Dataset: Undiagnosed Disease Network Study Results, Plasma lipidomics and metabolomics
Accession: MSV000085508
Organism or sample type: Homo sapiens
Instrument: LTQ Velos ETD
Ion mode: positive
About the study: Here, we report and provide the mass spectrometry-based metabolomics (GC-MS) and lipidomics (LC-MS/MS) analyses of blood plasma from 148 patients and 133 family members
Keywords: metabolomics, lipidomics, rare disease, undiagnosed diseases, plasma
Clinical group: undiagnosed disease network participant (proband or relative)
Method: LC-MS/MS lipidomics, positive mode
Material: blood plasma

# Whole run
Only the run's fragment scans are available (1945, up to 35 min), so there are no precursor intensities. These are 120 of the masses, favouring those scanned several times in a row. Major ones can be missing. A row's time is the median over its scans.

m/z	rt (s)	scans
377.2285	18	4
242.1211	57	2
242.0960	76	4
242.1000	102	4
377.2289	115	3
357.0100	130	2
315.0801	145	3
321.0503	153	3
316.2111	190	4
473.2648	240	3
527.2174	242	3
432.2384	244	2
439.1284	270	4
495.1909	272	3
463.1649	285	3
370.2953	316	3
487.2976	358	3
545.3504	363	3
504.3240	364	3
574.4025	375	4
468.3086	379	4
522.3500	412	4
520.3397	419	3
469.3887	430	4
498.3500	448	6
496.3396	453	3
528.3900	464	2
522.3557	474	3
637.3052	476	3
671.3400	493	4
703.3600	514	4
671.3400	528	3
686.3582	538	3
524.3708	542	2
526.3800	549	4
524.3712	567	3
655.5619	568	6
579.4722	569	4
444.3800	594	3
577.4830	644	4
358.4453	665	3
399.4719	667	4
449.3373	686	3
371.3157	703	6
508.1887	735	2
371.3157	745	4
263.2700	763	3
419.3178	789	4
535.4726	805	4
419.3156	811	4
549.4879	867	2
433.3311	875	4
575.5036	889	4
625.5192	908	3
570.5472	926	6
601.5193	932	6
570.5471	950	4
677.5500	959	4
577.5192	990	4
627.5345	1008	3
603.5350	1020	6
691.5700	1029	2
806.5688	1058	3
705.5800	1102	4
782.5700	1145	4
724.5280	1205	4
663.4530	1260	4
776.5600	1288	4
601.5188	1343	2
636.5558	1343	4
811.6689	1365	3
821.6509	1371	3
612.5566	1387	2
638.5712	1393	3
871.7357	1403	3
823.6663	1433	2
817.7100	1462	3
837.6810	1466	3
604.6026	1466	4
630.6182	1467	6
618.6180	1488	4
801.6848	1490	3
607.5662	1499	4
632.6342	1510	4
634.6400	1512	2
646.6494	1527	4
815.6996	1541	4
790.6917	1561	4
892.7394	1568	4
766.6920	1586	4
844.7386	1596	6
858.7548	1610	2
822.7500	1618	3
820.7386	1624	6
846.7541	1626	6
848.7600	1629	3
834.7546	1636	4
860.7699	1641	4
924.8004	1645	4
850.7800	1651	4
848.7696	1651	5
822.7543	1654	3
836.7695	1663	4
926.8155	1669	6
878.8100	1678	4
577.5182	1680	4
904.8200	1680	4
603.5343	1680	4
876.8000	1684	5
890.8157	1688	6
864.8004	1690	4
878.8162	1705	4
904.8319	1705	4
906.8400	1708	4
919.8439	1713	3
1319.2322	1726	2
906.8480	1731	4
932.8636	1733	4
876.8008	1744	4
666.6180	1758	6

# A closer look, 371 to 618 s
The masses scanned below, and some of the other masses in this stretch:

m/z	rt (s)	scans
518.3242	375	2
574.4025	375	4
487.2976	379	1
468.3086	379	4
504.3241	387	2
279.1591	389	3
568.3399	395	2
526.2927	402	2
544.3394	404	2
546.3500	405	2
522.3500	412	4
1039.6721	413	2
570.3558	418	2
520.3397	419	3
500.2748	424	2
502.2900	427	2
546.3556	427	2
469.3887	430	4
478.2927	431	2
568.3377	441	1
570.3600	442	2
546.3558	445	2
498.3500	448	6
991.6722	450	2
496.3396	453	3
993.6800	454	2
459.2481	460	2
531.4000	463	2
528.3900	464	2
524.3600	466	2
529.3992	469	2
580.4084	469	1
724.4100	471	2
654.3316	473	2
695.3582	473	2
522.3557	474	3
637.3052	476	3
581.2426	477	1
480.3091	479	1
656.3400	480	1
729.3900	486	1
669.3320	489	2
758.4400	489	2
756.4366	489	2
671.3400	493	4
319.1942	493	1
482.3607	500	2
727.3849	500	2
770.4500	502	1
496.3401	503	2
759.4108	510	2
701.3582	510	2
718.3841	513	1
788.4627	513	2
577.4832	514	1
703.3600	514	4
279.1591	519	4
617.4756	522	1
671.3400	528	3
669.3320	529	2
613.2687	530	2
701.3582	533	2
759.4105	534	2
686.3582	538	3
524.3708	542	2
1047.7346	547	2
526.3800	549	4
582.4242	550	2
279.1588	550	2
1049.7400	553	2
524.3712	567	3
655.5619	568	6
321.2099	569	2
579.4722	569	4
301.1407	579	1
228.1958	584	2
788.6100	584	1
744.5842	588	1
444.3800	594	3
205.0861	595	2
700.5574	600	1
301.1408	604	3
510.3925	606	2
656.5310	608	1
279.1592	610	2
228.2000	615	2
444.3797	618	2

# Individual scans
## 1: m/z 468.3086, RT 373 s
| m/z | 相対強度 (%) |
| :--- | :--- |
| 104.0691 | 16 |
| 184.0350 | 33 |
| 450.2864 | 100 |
The ion is C22H47NO7P+. This scan alone may not settle the call. Some main peaks are unassigned, so the spectrum may be mixed.

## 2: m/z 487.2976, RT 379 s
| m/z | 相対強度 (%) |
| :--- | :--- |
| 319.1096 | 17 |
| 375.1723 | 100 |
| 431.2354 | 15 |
Neutral losses: C4H8 to 431.2354. Tentatively CC(C)(C)c1cc2c(c(C(C)(C)C)c1)OP(=O)(O)Oc1c(cc(C(C)(C)C)cc1C(C)(C)C)C2 (C29H43O4P, [M+H]+). Confidence 0.53.
Chance of each structure for C29H43O4P [M+H]+: CC(C)(C)c1cc2c(c(C(C)(C)C)c1)OP(=O)(O)Oc1c(cc(C(C)(C)C)cc1C(C)(C)C)C2 53%; CC(C)(C)c1ccc2c(C(C)(C)C)c1Cc1c(C(C)(C)C)ccc(c1C(C)(C)C)OP(=O)(O)O2 4%; COP1(=O)Oc2c(cc(C(C)(C)C)cc2C(C)(C)C)-c2cc(C(C)(C)C)cc(C(C)(C)C)c2O1 4%; CC(C)(C)c1cc2c(c(C(C)(C)C)c1)Cc1c(cc(C(C)(C)C)cc1C(C)(C)C)OP(=O)(O)O2 4%; something else 35%

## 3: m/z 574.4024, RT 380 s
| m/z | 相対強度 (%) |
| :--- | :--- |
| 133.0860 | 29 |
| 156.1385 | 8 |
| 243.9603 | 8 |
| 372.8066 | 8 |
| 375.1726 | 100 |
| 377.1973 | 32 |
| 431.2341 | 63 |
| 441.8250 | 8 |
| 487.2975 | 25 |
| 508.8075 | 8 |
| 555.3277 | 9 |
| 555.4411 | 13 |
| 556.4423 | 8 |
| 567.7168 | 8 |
Low-mass fragments fit 156.1385 C9H18NO+, 133.0860 C6H13O3+. Possible markers: 133.0860 (polyethylene glycol unit). Formula: undetermined. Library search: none.

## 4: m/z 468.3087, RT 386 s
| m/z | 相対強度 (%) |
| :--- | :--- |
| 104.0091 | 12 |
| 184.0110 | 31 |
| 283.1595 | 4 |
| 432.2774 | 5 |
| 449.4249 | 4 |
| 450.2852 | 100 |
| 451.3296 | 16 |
The ion is C22H47NO7P+. This scan alone may not settle the call. Some main peaks are unassigned, so the spectrum may be mixed.

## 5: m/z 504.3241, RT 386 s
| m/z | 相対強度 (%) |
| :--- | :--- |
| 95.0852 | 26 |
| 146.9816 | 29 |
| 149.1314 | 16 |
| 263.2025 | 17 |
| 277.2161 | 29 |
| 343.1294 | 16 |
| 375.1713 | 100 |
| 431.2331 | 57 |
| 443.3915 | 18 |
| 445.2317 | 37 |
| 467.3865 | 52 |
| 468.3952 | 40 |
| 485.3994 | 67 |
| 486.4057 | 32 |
Tentative composition C29H47NO4P+.

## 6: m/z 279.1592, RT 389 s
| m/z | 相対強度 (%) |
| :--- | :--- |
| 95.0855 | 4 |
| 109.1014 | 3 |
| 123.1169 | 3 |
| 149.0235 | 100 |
Tentatively Dibutyl phthalate, CCCCOC(=O)c1ccccc1C(=O)OCCCC or a related isomer (C16H22O4, [M+H]+). Confidence 0.52. Likely class: Benzene and substituted derivatives.

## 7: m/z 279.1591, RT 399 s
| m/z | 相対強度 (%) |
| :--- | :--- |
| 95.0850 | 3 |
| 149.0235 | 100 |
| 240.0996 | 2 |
Tentatively Dibutyl phthalate, CCCCOC(=O)c1ccccc1C(=O)OCCCC or a related isomer (C16H22O4, [M+H]+). Confidence 0.52. Likely class: Benzene and substituted derivatives.

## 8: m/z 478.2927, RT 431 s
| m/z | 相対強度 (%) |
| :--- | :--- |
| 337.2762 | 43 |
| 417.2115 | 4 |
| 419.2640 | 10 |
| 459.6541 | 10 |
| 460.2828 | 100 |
Fragments are those of a lysophosphatidylethanolamine. Mass fits LPE 18:2, C23H44NO7P, as [M+H]+.

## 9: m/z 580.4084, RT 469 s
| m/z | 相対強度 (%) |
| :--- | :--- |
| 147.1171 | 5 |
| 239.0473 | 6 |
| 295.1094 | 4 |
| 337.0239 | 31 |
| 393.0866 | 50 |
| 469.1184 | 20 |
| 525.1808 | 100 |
Tentative composition C28H59N3O7P+. This scan alone may not settle the call. Some main peaks are unassigned, so the spectrum may be mixed.

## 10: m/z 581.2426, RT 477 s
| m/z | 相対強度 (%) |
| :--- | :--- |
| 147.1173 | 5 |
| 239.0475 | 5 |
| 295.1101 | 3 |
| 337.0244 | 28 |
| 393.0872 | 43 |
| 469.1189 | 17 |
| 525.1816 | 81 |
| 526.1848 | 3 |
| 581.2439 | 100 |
Neutral losses: C4H8 to 525.1816. Low-mass fragments fit 147.1173 C11H15+. Ranked ion formulas (unconfirmed): C29H43O8P2+ 0.15. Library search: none.

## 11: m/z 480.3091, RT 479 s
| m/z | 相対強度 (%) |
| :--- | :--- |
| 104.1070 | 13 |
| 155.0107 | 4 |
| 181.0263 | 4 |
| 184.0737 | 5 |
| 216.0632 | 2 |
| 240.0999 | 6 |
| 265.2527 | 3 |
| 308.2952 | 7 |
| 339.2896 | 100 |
Lipid: LPE 18:1 (C23H46NO7P, [M+H]+).

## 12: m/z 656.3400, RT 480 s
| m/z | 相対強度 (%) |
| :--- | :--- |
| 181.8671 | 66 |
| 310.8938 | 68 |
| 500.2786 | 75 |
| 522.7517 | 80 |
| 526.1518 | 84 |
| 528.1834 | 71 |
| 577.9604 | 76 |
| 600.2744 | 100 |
Tentative composition C33H54NO8P2+. The selected precursor is its M+2 isotope peak.

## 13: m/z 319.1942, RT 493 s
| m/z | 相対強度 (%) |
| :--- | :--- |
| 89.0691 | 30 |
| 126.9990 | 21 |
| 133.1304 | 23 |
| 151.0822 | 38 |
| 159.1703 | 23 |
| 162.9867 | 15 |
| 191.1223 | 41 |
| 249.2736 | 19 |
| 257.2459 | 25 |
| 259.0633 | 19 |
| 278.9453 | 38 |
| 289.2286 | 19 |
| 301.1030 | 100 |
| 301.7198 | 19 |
Tentative composition C15H28NO6+. The selected precursor is its M+1 isotope peak.

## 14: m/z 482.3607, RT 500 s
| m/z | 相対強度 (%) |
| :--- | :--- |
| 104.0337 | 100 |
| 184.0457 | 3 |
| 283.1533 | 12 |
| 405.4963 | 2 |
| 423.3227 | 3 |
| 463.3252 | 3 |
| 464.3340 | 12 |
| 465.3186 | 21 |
Likely the lipid LPC O-16:0 (C24H52NO6P, [M+H]+). This scan alone may not settle the call. Confidence 0.74.

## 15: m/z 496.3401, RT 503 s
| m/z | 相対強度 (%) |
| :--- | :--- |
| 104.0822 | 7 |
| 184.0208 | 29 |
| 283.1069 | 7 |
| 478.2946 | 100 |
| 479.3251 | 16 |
The ion is C24H51NO7P+. This scan alone may not settle the call. Some main peaks are unassigned, so the spectrum may be mixed.

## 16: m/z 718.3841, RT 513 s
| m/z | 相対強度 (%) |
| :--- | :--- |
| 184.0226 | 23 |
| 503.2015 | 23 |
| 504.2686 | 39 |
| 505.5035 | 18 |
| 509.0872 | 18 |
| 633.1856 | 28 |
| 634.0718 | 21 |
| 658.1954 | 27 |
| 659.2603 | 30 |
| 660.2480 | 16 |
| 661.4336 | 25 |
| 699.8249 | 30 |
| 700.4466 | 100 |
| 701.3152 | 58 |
Tentative composition C35H62NO10P2+. This ion alone may not settle the call. Some main peaks are unassigned, so the spectrum may be mixed.

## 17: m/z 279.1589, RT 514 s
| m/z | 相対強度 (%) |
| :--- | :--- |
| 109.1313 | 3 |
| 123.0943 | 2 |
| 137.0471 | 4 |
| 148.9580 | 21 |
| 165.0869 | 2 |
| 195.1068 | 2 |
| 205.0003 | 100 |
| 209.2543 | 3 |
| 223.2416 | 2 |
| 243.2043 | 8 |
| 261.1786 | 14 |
The ion is C16H23O4+. This scan alone may not settle the call. Some main peaks are unassigned, so the spectrum may be mixed.

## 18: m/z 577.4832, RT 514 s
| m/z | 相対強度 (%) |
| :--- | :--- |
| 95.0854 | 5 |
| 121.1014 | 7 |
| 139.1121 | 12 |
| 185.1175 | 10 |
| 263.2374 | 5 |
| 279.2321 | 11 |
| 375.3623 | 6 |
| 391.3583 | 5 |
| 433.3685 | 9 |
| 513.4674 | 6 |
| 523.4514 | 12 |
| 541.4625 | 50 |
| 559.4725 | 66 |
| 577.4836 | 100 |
The ion is C36H65O5+. Confidence 0.99.

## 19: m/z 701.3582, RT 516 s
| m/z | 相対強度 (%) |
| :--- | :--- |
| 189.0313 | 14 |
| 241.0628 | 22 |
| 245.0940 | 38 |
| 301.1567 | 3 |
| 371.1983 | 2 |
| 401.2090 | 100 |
Tentative composition C35H59O10P2+. Confidence 0.75.

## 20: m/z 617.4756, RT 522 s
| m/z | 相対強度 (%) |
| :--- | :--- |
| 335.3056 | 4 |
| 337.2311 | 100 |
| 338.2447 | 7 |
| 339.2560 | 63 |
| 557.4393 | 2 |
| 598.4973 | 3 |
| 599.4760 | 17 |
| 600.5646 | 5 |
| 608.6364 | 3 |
Tentative composition C36H66NaO6+. This scan alone may not settle the call.

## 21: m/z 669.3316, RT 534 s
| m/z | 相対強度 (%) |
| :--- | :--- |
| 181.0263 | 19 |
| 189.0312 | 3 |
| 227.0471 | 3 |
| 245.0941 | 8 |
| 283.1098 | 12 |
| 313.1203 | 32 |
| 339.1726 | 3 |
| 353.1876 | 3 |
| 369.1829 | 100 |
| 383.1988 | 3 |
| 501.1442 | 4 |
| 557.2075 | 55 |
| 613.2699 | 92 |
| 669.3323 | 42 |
Neutral losses: C4H8 to 613.2699. Ranked ion formulas (unconfirmed): C34H55O9P2+ 0.20. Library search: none.

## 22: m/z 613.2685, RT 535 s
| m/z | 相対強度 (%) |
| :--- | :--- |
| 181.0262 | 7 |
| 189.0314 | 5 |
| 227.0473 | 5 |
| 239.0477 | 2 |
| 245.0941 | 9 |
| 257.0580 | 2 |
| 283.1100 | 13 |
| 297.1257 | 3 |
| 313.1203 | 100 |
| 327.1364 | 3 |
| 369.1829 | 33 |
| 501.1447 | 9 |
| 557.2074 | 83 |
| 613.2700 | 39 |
Neutral losses: C4H8 to 557.2074. Ranked ion formulas (unconfirmed): C30H47O9P2+ 0.25. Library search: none.

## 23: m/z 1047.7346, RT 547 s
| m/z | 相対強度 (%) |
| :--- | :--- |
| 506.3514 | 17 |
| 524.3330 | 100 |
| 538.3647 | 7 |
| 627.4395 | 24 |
The ion is C52H109N2O14P2+. This scan alone may not settle the call. Some main peaks are unassigned, so the spectrum may be mixed.

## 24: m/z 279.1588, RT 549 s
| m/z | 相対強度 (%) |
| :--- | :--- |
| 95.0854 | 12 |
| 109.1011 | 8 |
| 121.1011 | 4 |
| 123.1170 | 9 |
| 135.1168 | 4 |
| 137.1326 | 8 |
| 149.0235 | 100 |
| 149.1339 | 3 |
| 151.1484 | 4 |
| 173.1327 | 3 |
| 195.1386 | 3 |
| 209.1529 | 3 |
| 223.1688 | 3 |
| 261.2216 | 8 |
Ion C16H23O4+, likely [M+H]+ of C16H22O4; structure open. Confidence 0.98. Likely class: Benzene and substituted derivatives.

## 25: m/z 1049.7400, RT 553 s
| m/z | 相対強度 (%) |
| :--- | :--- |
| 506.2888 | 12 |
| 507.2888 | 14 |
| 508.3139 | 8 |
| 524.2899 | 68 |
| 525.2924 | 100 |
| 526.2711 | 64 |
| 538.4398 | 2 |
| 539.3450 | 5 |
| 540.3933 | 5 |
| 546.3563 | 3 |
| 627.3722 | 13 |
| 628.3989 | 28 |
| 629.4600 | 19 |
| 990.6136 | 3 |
Tentative composition C52H109N2O14P2+. The selected precursor is its M+2 isotope peak.

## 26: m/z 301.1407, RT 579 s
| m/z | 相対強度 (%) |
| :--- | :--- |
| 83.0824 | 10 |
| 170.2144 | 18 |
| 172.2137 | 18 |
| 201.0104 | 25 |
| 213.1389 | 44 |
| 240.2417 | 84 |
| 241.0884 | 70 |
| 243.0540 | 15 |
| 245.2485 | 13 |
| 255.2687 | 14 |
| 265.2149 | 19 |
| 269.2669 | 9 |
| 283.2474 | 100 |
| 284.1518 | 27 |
The ion is C16H22NaO4+. This ion alone may not settle the call. Some main peaks are unassigned, so the spectrum may be mixed.

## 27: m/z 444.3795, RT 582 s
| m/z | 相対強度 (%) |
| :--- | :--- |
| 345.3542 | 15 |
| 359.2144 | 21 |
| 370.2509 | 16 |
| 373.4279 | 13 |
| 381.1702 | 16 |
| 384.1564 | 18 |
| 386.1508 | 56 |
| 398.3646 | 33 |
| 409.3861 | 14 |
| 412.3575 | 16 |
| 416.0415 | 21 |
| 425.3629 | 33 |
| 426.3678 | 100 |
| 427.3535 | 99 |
Neutral losses: NH3 to 427.3535. Tentative composition C24H50N3O4+.

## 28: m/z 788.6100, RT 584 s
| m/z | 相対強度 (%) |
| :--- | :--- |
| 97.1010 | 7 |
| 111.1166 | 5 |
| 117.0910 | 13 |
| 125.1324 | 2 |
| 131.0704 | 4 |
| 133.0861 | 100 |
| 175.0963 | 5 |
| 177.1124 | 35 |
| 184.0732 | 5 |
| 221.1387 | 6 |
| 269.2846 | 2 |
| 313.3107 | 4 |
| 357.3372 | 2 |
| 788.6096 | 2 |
Tentatively CCCCCCCCCCCCCCCCOCCOCCOCCOCCOCCOCCOCCOCCOCCOCCOCCOCCO or a related isomer (C40H82O13, [M+NH4]+). Confidence 0.57. Likely class: Organooxygen compounds.

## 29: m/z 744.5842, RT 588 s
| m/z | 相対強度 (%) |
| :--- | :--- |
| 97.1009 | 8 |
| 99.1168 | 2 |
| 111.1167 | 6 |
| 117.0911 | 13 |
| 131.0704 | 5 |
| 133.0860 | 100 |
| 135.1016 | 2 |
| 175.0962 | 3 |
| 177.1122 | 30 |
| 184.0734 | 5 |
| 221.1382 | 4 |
Tentatively CCCCCCCCCCCCCCCCOCCOCCOCCOCCOCCOCCOCCOCCOCCOCCOCCO or a related isomer (C38H78O12, [M+NH4]+). Confidence 0.62. Likely class: Organooxygen compounds.

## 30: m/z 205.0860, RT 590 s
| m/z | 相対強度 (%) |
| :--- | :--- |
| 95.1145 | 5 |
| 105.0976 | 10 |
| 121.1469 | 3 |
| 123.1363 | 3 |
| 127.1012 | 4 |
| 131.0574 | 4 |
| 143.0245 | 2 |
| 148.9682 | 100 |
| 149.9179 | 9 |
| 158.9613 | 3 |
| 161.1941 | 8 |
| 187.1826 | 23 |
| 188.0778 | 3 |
Tentative composition C12H13O3+. This scan alone may not settle the call. Some main peaks are unassigned, so the spectrum may be mixed.

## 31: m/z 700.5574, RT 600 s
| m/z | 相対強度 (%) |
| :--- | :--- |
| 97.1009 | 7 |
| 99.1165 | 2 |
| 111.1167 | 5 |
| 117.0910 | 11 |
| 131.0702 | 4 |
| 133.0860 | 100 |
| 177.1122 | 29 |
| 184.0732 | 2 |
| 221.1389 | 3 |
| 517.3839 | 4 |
Ion C36H78NO11+, likely [M+NH4]+ of C36H74O11; structure open. Confidence 0.99. Likely class: Organooxygen compounds.
Chance of each structure for C36H74O11 [M+NH4]+: CCCCCCCCCCCCCCCCOCCOCCOCCOCCOCCOCCOCCOCCOCCOCCO 50%; something else 50%

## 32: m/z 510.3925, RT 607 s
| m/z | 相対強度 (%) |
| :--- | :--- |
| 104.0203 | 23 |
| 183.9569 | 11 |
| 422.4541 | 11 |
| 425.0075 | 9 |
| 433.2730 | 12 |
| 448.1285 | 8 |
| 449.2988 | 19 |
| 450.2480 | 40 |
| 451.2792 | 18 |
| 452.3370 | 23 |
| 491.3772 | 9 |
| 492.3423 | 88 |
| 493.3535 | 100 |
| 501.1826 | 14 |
Tentative composition C26H57NO6P+. This scan alone may not settle the call. Some main peaks are unassigned, so the spectrum may be mixed.

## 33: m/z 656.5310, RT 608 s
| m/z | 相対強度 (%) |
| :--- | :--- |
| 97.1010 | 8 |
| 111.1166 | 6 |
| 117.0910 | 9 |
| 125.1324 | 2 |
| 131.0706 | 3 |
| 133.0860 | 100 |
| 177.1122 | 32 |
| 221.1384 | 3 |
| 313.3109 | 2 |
Tentatively CCCCCCCCCCCCCCCCOCCOCCOCCOCCOCCOCCOCCOCCOCCO or a related isomer (C34H70O10, [M+NH4]+). Confidence 0.63.

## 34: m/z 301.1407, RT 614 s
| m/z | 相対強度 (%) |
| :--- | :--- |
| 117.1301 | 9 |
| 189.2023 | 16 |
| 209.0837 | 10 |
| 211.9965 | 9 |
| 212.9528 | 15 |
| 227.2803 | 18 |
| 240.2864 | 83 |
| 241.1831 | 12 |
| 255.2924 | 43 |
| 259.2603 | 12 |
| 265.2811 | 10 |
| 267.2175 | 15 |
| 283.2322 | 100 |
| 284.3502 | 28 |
The ion is C16H22NaO4+. This ion alone may not settle the call. Some main peaks are unassigned, so the spectrum may be mixed.

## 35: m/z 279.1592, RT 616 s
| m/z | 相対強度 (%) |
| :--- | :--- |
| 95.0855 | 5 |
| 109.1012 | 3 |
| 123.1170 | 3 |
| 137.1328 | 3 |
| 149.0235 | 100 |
Tentatively Dibutyl phthalate, CCCCOC(=O)c1ccccc1C(=O)OCCCC or a related isomer (C16H22O4, [M+H]+). Confidence 0.52. Likely class: Benzene and substituted derivatives.

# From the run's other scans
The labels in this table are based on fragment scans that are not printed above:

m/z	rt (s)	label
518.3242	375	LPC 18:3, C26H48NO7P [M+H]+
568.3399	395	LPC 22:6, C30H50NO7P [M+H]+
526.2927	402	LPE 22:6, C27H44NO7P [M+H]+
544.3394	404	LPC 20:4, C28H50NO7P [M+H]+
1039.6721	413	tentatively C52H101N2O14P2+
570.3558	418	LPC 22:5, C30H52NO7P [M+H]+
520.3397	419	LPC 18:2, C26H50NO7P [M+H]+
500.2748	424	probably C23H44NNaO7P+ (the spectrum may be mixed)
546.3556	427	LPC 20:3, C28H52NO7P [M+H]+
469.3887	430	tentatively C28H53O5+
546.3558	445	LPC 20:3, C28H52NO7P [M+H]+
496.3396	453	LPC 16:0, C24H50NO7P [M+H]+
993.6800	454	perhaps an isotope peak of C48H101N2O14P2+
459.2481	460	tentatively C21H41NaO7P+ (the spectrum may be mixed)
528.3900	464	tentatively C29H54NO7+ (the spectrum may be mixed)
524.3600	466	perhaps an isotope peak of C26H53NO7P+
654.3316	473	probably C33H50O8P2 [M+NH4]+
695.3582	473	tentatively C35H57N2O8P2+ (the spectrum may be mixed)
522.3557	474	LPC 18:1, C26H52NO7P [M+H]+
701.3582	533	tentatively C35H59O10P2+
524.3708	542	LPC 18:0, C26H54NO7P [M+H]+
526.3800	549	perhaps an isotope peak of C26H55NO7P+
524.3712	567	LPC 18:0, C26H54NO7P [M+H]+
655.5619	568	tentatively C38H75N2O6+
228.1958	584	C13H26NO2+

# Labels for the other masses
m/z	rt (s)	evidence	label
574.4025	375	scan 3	no label
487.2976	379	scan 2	tentatively CC(C)(C)c1cc2c(c(C(C)(C)C)c1)OP(=O)(O)Oc1c(cc(C(C)(C)C)cc1C(C)(C)C)C2, C29H43O4P [M+H]+, usually a lab contaminant
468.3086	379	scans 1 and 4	probably C22H47NO7P+ (the spectrum may be mixed)
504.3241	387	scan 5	tentatively C29H47NO4P+
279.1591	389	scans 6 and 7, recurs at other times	tentatively Dibutyl phthalate or an isomer, C16H22O4 [M+H]+, usually a lab contaminant (perhaps background, or a peak's tail)
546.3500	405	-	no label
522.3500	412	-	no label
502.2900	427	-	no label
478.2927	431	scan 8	LPE 18:2, C23H44NO7P [M+H]+
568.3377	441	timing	probably [M+Na]+ of the molecule that gives 546.3558 (LPC 20:3)
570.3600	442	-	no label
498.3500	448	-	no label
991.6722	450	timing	probably [2M+H]+ of the molecule that gives 496.3396 (LPC 16:0)
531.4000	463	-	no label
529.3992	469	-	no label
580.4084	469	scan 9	tentatively C28H59N3O7P+ (the spectrum may be mixed)
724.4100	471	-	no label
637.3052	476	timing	probably [M+H]+ of the molecule that gives 654.3316 (C33H50O8P2)
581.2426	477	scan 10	no label
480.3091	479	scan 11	LPE 18:1, C23H46NO7P [M+H]+
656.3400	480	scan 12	perhaps an isotope peak of C33H54NO8P2+
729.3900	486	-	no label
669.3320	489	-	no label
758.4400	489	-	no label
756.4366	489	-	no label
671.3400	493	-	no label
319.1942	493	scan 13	perhaps an isotope peak of C15H28NO6+
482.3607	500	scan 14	likely LPC O-16:0, C24H52NO6P [M+H]+
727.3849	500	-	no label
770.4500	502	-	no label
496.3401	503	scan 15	probably C24H51NO7P+ (the spectrum may be mixed)
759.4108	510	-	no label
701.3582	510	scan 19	tentatively C35H59O10P2+
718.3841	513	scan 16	tentatively C35H62NO10P2+ (the spectrum may be mixed)
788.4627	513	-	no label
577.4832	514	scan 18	C36H65O5+
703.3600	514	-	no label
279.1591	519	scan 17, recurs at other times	probably C16H23O4+ (the spectrum may be mixed) (perhaps background, or a peak's tail)
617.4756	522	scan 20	tentatively C36H66NaO6+
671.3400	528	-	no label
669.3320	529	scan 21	no label
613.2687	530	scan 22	no label
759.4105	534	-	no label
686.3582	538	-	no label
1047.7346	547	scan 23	probably C52H109N2O14P2+ (the spectrum may be mixed)
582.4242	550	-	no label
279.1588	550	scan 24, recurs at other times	probably C16H22O4 [M+H]+ (perhaps background, or a peak's tail)
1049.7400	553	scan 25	perhaps an isotope peak of C52H109N2O14P2+
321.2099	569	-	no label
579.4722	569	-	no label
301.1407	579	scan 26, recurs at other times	probably C16H22NaO4+ (the spectrum may be mixed) (perhaps background, or a peak's tail)
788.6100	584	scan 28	tentatively CCCCCCCCCCCCCCCCOCCOCCOCCOCCOCCOCCOCCOCCOCCOCCOCCOCCO or an isomer, C40H82O13 [M+NH4]+, usually a lab contaminant
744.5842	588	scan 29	tentatively CCCCCCCCCCCCCCCCOCCOCCOCCOCCOCCOCCOCCOCCOCCOCCOCCO or an isomer, C38H78O12 [M+NH4]+, usually a lab contaminant
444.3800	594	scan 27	tentatively C24H50N3O4+
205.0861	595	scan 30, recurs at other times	tentatively C12H13O3+ (the spectrum may be mixed) (perhaps background, or a peak's tail)
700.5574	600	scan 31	probably C36H74O11 [M+NH4]+
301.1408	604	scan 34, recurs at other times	probably C16H22NaO4+ (the spectrum may be mixed) (perhaps background, or a peak's tail)
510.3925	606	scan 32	tentatively C26H57NO6P+ (the spectrum may be mixed)
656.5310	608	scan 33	tentatively CCCCCCCCCCCCCCCCOCCOCCOCCOCCOCCOCCOCCOCCOCCO or an isomer, C34H70O10 [M+NH4]+, usually a lab contaminant
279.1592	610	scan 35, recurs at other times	tentatively Dibutyl phthalate or an isomer, C16H22O4 [M+H]+, usually a lab contaminant (perhaps background, or a peak's tail)
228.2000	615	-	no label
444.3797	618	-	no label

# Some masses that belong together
- At 445 s, 2 masses probably come from one molecule, LPC 20:3 (C28H52NO7P): 546.3558 [M+H]+ and 568.3377 [M+Na]+.
- At 453 s, 2 masses probably come from one molecule, LPC 16:0 (C24H50NO7P): 496.3396 [M+H]+ and 991.6722 [2M+H]+.
- At 473 s, 2 masses probably come from one molecule, C33H50O8P2: 654.3316 [M+NH4]+ and 637.3052 [M+H]+.